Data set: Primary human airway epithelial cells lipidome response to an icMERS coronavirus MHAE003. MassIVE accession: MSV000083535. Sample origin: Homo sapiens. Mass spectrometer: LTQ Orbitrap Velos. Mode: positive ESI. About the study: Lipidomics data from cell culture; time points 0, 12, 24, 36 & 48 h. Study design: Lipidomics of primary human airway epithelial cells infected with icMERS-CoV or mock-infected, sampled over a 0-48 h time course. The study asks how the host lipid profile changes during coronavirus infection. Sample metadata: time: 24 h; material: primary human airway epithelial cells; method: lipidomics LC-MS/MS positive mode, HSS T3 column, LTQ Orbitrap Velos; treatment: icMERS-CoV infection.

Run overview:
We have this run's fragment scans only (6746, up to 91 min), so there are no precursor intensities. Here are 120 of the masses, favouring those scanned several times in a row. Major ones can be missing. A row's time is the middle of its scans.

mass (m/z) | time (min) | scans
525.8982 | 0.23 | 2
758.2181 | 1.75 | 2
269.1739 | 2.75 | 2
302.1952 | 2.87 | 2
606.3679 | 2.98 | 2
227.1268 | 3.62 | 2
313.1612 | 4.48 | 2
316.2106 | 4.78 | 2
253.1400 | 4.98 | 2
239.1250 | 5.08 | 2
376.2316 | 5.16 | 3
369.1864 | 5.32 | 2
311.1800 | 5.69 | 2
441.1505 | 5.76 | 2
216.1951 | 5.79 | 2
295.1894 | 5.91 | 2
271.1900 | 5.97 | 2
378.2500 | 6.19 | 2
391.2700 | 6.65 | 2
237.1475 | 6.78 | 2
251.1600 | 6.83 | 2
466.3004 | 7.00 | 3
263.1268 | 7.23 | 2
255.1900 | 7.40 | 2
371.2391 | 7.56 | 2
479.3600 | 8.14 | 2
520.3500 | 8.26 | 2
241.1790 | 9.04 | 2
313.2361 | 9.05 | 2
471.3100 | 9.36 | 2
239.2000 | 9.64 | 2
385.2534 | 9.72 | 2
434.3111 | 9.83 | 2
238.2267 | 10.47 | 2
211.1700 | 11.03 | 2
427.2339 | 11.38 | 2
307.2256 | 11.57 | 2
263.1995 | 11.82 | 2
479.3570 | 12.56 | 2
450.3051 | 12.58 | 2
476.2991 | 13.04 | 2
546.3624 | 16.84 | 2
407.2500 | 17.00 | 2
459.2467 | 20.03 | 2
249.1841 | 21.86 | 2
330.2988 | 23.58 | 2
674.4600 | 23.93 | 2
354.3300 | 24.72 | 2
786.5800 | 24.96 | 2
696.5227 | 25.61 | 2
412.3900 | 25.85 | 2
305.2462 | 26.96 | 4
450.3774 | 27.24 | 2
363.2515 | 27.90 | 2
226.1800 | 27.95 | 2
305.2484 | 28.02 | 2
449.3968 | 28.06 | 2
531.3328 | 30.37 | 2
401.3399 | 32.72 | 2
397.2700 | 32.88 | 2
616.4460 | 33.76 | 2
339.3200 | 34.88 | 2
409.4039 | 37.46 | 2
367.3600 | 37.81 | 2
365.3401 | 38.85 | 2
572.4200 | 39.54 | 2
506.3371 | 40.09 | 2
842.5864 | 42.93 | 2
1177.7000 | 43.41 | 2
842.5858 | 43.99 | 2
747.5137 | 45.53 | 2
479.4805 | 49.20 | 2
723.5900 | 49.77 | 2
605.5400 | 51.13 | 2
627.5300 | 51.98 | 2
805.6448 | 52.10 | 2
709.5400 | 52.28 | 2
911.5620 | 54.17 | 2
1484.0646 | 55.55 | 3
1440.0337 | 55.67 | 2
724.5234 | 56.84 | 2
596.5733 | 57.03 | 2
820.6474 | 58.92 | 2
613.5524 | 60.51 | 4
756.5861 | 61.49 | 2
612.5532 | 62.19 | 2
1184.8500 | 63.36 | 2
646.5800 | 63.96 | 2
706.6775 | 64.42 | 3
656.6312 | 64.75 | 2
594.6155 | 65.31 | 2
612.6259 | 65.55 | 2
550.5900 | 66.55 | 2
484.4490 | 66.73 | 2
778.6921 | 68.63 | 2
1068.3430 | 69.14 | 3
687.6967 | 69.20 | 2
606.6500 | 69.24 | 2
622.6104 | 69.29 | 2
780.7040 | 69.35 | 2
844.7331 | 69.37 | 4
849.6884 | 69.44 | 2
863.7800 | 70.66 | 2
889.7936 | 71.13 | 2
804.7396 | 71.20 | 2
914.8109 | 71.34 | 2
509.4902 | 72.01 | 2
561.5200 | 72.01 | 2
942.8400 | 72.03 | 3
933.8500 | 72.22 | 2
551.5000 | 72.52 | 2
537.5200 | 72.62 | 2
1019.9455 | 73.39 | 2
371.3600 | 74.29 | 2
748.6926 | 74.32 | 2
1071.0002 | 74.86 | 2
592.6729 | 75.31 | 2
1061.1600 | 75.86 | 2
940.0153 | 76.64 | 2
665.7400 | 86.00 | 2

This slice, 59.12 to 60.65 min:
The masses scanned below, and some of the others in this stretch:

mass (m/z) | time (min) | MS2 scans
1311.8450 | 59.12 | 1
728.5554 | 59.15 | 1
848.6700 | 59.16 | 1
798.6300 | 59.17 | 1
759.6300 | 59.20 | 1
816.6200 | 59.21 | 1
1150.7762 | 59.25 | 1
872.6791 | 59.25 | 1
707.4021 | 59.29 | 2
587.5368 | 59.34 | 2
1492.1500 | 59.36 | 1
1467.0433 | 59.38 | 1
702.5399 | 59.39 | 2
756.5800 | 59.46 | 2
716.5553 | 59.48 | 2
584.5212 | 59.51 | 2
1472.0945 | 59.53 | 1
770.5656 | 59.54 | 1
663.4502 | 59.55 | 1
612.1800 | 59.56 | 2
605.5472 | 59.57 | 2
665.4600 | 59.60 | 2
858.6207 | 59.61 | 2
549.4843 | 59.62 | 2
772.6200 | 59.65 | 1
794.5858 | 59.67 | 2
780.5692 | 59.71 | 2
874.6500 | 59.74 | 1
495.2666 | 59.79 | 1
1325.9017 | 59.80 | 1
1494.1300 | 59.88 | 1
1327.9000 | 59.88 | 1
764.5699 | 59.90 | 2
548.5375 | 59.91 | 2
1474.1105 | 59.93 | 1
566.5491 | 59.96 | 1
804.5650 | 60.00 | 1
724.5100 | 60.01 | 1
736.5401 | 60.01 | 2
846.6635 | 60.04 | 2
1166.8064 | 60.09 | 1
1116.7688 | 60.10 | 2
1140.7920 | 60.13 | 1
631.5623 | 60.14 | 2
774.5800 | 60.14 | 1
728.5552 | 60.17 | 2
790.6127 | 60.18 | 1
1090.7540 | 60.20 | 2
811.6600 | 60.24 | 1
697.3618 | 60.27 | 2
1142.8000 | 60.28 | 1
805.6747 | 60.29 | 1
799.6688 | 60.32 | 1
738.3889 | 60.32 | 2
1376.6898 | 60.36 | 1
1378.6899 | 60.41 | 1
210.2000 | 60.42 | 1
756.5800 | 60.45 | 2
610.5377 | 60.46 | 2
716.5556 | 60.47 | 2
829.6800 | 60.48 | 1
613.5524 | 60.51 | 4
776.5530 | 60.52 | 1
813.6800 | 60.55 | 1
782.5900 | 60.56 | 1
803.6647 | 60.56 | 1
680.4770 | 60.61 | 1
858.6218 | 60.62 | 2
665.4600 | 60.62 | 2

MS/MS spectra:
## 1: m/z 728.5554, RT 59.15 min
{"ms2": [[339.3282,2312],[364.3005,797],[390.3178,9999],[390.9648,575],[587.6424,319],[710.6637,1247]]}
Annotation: The ion is C41H79NO7P+. This scan alone may not settle the call.

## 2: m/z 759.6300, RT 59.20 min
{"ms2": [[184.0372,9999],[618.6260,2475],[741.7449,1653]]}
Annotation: Probably PE-Cer 41:1;O2, C43H87N2O6P, as [M+H]+. Confidence 0.75.
Fragment ions: 184.0372: C4H11NO5P+

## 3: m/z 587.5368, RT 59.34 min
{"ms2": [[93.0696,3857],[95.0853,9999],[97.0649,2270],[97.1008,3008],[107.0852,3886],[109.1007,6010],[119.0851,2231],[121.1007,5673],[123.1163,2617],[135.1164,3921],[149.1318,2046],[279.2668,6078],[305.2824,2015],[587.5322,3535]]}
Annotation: Tentative composition C39H71O3+. Confidence 0.71.
Fragment ions: 93.0696: C7H9+; 95.0853: C7H11+; 97.0649: C6H9O+; 97.1008: C7H13+; 107.0852: C8H11+; 109.1007: C8H13+; 119.0851: C9H11+; 121.1007: C9H13+; 123.1163: C9H15+; 135.1164: C10H15+; 149.1318: C11H17+; 279.2668: C19H35O+; 305.2824: C21H37O+; 587.5322: precursor

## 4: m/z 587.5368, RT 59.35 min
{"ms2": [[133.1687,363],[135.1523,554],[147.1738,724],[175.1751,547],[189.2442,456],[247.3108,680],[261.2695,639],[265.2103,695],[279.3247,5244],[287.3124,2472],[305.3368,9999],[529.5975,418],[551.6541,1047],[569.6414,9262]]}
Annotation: Tentative composition C39H71O3+. This scan alone may not settle the call. Some main peaks are unassigned, so the spectrum may be mixed.

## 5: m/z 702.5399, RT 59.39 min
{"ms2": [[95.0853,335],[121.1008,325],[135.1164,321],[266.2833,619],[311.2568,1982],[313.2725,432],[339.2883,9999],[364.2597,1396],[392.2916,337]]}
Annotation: Ion C39H77NO7P+, likely [M+H]+ of C39H76NO7P; structure open. Confidence 0.99. Class: Glycerophospholipids.
Fragment ions: 266.2833: C18H36N+; 311.2568: C19H35O3+; 313.2725: C19H37O3+; 339.2883: C21H39O3+; 364.2597: C18H39NO4P+

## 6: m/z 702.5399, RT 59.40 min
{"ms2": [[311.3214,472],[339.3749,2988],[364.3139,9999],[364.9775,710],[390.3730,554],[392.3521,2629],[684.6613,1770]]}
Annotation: The ion is C39H77NO7P+. This scan alone may not settle the call.

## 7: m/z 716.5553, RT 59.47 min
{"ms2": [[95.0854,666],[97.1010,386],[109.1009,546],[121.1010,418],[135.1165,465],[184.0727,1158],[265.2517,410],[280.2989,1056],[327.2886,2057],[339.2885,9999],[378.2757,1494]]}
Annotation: The ion is C40H79NO7P+. Confidence 1.00. Class: Glycerophospholipids.
Fragment ions: 95.0854: C7H11+; 109.1009: C8H13+; 121.1010: C9H13+; 135.1165: C10H15+; 184.0727: C5H15NO4P+; 265.2517: C18H33O+; 280.2989: C19H38N+; 327.2886: C20H39O3+; 339.2885: C21H39O3+; 378.2757: C19H41NO4P+

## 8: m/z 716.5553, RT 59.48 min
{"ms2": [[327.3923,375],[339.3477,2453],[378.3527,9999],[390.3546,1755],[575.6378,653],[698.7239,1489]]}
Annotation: The ion is C40H79NO7P+. This scan alone may not settle the call.

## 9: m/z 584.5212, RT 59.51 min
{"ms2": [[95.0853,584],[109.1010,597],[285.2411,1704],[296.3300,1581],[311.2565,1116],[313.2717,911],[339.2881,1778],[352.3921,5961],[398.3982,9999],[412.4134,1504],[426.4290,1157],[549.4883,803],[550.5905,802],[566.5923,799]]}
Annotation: The ion is C35H70NO5+. Confidence 0.99. Class: Glycerolipids.
Fragment ions: 95.0853: C7H11+; 109.1010: C8H13+; 285.2411: C17H33O3+; 296.3300: C20H42N+; 311.2565: C19H35O3+; 313.2717: C19H37O3+; 339.2881: C21H39O3+; 352.3921: C24H50N+; 398.3982: C25H52NO2+; 412.4134: C26H54NO2+; 426.4290: C27H56NO2+; 549.4883: C35H65O4+ (loss of H2O + NH3)

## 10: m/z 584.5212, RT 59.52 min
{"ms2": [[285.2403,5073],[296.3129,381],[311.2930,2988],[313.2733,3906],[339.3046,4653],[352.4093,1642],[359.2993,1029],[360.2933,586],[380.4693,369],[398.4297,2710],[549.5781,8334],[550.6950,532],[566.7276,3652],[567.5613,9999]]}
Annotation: Tentative composition C35H70NO5+. Some main peaks are unassigned, so the spectrum may be mixed.

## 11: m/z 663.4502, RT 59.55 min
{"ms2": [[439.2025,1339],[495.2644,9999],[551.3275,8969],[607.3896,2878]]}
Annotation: Likely Tris(2,4-di-tert-butylphenyl)phosphate, CC(C)(C)c1ccc(OP(=O)(Oc2ccc(C(C)(C)C)cc2C(C)(C)C)Oc2ccc(C(C)(C)C)cc2C(C)(C)C)c(C(C)(C)C)c1 (C42H63O4P, [M+H]+). Confidence 0.80. Class: Organic phosphoric acids and derivatives.
Possible structures for C42H63O4P [M+H]+ (probability): Tris(2,4-di-tert-butylphenyl)phosphate, CC(C)(C)c1ccc(OP(=O)(Oc2ccc(C(C)(C)C)cc2C(C)(C)C)Oc2ccc(C(C)(C)C)cc2C(C)(C)C)c(C(C)(C)C)c1: 80%; tris(3,5-ditert-butylphenyl) phosphate, CC(C)(C)c1cc(OP(=O)(Oc2cc(C(C)(C)C)cc(C(C)(C)C)c2)Oc2cc(C(C)(C)C)cc(C(C)(C)C)c2)cc(C(C)(C)C)c1: 4%; not listed: 16%
Fragment ions: 439.2025: C26H32O4P+; 495.2644: C30H40O4P+; 551.3275: C34H48O4P+; 607.3896: C38H56O4P+ (loss of C4H8)

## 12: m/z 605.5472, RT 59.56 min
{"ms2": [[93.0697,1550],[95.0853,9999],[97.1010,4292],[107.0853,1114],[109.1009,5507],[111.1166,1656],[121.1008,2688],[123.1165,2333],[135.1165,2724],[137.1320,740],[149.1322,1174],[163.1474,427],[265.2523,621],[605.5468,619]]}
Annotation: Ion C39H73O4+, likely [M+H-H2O]+ of C39H74O5; structure open. Confidence 0.94. Class: Glycerolipids.
Fragment ions: 93.0697: C7H9+; 95.0853: C7H11+; 97.1010: C7H13+; 107.0853: C8H11+; 109.1009: C8H13+; 111.1166: C8H15+; 121.1008: C9H13+; 123.1165: C9H15+; 135.1165: C10H15+; 137.1320: C10H17+; 149.1322: C11H17+; 163.1474: C12H19+; 265.2523: C18H33O+; 605.5468: precursor

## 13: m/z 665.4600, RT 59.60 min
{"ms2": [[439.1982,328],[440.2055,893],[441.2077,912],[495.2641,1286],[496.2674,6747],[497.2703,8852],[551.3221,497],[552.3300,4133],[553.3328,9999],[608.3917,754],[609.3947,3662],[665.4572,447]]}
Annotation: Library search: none. Ranked ion formulas (unconfirmed): C38H65O9+, score 0.57. If right, neutral C38H64O9, [M+H]+. Under C38H65O9+: assigned ions: 609.3947 C34H57O9+, 553.3328 C30H49O9+, 551.3221 C30H47O9+, 497.2703 C26H41O9+.

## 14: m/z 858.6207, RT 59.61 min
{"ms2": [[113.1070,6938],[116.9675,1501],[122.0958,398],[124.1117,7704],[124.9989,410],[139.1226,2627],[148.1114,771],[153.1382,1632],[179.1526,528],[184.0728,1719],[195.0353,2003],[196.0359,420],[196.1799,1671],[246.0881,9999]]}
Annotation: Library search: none. Formula: undetermined. Small ions: 153.1382 C9H17N2+, 148.1114 C10H14N+, 139.1226 C8H15N2+, 124.1117 C8H14N+, 113.1070 C6H13N2+.

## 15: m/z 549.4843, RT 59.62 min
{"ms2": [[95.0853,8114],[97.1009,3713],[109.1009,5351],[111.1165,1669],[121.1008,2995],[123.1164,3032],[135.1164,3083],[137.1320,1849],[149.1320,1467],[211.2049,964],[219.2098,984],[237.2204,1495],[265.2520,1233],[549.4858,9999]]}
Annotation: Ion C35H65O4+, likely [M+H-H2O]+ of C35H66O5; structure open. Confidence 0.92. Class: Glycerolipids.
Fragment ions: 95.0853: C7H11+; 97.1009: C7H13+; 109.1009: C8H13+; 111.1165: C8H15+; 121.1008: C9H13+; 123.1164: C9H15+; 135.1164: C10H15+; 137.1320: C10H17+; 149.1320: C11H17+; 211.2049: C14H27O+; 219.2098: C16H27+; 237.2204: C16H29O+; 265.2520: C18H33O+; 549.4858: precursor

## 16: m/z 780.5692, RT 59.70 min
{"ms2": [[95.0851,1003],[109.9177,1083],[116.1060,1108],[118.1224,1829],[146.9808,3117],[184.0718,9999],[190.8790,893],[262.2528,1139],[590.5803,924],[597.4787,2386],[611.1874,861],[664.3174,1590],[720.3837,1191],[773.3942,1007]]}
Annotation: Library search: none. Formula: undetermined. Small ions: 118.1224 C6H16NO+, 95.0851 C7H11+.

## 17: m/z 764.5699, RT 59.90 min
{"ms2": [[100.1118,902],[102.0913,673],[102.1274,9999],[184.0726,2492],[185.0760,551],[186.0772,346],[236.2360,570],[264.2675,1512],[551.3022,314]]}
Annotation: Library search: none. Formula: undetermined. Small ions: 102.1274 C6H16N+, 102.0913 C5H12NO+, 100.1118 C6H14N+.

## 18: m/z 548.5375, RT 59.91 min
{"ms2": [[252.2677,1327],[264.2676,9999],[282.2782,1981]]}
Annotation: Level 3: Cer 18:1;O2/18:0 | C36H71NO3 | [M+H-H2O]+.
Fragment ions: 252.2677: C17H34N+; 264.2676: C18H34N+; 282.2782: C18H36NO+

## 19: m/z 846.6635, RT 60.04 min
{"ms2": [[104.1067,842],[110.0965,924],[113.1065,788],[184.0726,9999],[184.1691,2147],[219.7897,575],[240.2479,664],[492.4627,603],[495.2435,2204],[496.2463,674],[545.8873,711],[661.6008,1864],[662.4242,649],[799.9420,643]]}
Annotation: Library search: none. Formula: undetermined. Small ions: 113.1065 C6H13N2+, 110.0965 C7H12N+, 104.1067 C5H14NO+.

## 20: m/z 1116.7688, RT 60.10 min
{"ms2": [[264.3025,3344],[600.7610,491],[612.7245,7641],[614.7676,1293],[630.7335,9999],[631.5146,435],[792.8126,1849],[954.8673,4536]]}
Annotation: Tentative composition C60H110NO17+. This scan alone may not settle the call. Some main peaks are unassigned, so the spectrum may be mixed.

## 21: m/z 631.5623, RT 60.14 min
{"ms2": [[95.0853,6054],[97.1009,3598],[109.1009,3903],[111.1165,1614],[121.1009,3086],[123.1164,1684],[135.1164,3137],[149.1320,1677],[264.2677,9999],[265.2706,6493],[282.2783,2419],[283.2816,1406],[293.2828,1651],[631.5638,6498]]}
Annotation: The ion is C41H75O4+. Confidence 0.93. Class: Glycerolipids. This scan alone may not settle the call.
Fragment ions: 95.0853: C7H11+; 97.1009: C7H13+; 109.1009: C8H13+; 111.1165: C8H15+; 121.1009: C9H13+; 123.1164: C9H15+; 135.1164: C10H15+; 149.1320: C11H17+; 293.2828: C20H37O+; 631.5638: precursor

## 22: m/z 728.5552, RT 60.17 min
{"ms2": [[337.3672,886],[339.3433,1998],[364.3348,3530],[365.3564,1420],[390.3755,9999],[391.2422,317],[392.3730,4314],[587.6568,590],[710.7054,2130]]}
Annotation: The ion is C41H79NO7P+. This scan alone may not settle the call.

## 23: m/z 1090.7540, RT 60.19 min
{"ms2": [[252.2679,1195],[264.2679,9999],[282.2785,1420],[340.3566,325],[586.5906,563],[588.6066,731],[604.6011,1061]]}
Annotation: [M+H-H2O]+ of C58H109NO18; a weak lead is CCCCCCCCCCCCCC=CC(O)C(COC1OC(COC2OC(CO)C(OC3OC(CO)C(O)C(O)C3O)C(O)C2O)C(O)C(O)C1O)NC(=O)CCCCCCCCCCCCCCCCCCCCC or something close to it. Confidence 0.53. Class: Sphingolipids.
Possible structures for C58H109NO18 [M+H-H2O]+ (probability): CCCCCCCCCCCCCC=CC(O)C(COC1OC(CO)C(OC2OC(CO)C(OC3OC(CO)C(O)C(O)C3O)C(O)C2O)C(O)C1O)NC(=O)CCCCCCCCCCCCCCCCCCCCC: 5%; CCCCCCCCCCCCCC=CC(O)C(COC1OC(COC2OC(CO)C(OC3OC(CO)C(O)C(O)C3O)C(O)C2O)C(O)C(O)C1O)NC(=O)CCCCCCCCCCCCCCCCCCCCC: 5%; not listed: 90%
Fragment ions: 252.2679: C17H34N+; 264.2679: C18H34N+; 282.2785: C18H36NO+; 604.6011: C40H78NO2+

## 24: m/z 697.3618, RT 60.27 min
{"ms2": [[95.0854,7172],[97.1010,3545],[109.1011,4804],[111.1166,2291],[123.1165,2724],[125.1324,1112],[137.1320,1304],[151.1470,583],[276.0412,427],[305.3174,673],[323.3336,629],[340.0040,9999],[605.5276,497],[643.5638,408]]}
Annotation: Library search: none. Formula: undetermined. Small ions: 151.1470 C11H19+, 137.1320 C10H17+, 125.1324 C9H17+, 123.1165 C9H15+, 111.1166 C8H15+, 109.1011 C8H13+, 97.1010 C7H13+, 95.0854 C7H11+.

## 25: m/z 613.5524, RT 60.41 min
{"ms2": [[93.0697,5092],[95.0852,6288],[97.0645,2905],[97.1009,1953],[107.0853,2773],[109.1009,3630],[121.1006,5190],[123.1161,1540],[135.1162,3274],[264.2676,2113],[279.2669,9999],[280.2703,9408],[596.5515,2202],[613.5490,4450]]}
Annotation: Tentative composition C41H73O3+. This ion alone may not settle the call. Confidence 0.58.
Fragment ions: 93.0697: C7H9+; 95.0852: C7H11+; 97.0645: C6H9O+; 97.1009: C7H13+; 107.0853: C8H11+; 109.1009: C8H13+; 121.1006: C9H13+; 123.1161: C9H15+; 135.1162: C10H15+; 279.2669: C19H35O+; 596.5515: C41H72O2+•; 613.5490: precursor

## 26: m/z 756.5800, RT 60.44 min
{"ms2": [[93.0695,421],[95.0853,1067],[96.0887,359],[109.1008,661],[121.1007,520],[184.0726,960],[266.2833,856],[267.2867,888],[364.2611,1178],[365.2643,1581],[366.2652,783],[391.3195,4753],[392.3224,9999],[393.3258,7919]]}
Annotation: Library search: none. Formula: undetermined. Small ions: 121.1007 C9H13+, 109.1008 C8H13+, 95.0853 C7H11+.

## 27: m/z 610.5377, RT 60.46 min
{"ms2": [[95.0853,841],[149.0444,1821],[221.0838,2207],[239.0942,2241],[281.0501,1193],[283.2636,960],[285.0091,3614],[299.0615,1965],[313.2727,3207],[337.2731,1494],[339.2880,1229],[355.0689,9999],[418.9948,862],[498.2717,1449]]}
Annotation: The ion is best explained as C37H72NO5+.
Fragment ions: 95.0853: C7H11+; 149.0444: C5H9O5+; 283.2636: C18H35O2+; 313.2727: C19H37O3+; 337.2731: C21H37O3+; 339.2880: C21H39O3+

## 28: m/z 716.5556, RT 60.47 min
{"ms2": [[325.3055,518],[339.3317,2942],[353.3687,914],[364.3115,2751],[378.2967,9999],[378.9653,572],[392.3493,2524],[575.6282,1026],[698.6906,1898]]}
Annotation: The ion is C40H79NO7P+. This scan alone may not settle the call.

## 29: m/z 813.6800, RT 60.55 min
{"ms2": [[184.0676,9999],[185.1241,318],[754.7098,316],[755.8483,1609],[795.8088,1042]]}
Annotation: Tentative composition C47H94N2O6P+.

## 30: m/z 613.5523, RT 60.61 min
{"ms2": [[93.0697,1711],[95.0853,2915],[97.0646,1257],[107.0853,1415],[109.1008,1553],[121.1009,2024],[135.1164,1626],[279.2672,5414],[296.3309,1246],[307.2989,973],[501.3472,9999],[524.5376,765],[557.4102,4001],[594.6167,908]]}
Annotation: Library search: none. Formula: undetermined. Small ions: 135.1164 C10H15+, 121.1009 C9H13+, 109.1008 C8H13+, 107.0853 C8H11+, 97.0646 C6H9O+, 95.0853 C7H11+, 93.0697 C7H9+.

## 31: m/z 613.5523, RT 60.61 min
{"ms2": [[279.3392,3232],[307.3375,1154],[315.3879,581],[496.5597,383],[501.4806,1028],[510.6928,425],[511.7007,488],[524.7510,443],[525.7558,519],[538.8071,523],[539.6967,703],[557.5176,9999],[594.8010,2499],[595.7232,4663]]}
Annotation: Reads as inorganic or metal-containing ion. Confidence 0.65.

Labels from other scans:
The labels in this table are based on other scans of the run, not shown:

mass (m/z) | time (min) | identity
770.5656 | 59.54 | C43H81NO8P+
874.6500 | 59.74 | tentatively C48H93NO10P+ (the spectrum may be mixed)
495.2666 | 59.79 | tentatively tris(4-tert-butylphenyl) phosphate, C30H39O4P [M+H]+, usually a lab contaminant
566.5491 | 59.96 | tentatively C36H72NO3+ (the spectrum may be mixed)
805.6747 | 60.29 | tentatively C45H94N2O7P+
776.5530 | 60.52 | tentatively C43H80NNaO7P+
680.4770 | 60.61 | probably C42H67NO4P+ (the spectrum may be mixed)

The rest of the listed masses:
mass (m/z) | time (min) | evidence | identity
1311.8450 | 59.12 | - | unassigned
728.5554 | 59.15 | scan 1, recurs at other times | probably C41H79NO7P+ (perhaps background, or a peak's tail)
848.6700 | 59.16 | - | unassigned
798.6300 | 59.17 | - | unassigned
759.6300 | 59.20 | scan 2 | likely PE-Cer 41:1;O2, C43H87N2O6P [M+H]+
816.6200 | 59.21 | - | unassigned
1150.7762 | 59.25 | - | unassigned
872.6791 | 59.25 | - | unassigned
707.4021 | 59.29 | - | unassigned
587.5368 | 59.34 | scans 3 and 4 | tentatively C39H71O3+
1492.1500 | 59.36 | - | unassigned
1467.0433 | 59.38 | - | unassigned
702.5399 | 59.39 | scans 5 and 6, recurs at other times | probably C39H76NO7P [M+H]+ (perhaps background, or a peak's tail)
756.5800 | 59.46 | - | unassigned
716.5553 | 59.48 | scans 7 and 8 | C40H79NO7P+
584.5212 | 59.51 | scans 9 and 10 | C35H70NO5+
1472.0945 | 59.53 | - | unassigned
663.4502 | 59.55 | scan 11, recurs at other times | likely Tris(2,4-di-tert-butylphenyl)phosphate, C42H63O4P [M+H]+, usually a lab contaminant (perhaps background, or a peak's tail)
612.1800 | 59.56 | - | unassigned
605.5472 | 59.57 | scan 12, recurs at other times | probably C39H74O5 [M+H-H2O]+ (perhaps background, or a peak's tail)
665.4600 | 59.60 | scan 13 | unassigned
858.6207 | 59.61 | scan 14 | unassigned
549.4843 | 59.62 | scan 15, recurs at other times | probably C35H66O5 [M+H-H2O]+ (perhaps background, or a peak's tail)
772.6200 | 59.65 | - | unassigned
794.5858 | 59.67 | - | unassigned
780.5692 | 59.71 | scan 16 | unassigned
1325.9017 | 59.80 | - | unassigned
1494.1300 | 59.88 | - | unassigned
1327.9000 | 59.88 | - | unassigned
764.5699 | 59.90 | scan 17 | unassigned
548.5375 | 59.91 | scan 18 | Cer 18:1;O2/18:0, C36H71NO3 [M+H-H2O]+
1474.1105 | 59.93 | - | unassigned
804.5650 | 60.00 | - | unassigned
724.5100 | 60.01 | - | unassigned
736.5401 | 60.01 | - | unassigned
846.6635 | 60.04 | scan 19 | unassigned
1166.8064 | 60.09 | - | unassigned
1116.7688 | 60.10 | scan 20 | tentatively C60H110NO17+ (the spectrum may be mixed)
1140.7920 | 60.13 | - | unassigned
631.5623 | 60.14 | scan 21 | probably C41H75O4+
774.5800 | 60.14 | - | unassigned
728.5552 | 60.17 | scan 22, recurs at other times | probably C41H79NO7P+ (perhaps background, or a peak's tail)
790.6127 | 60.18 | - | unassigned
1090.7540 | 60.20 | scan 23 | tentatively CCCCCCCCCCCCCC=CC(O)C(COC1OC(COC2OC(CO)C(OC3OC(CO)C(O)C(O)C3O)C(O)C2O)C(O)C(O)C1O)NC(=O)CCCCCCCCCCCCCCCCCCCCC or an isomer, C58H109NO18 [M+H-H2O]+
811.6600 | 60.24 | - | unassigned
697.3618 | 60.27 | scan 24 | unassigned
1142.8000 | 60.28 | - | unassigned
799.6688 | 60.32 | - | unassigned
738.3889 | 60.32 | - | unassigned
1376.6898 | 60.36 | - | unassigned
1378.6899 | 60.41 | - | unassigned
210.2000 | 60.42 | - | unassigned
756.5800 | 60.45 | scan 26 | unassigned
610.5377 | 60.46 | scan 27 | C37H72NO5+
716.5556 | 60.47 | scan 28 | probably C40H79NO7P+
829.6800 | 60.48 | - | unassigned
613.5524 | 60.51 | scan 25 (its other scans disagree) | tentatively C41H73O3+
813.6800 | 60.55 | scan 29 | tentatively C47H94N2O6P+
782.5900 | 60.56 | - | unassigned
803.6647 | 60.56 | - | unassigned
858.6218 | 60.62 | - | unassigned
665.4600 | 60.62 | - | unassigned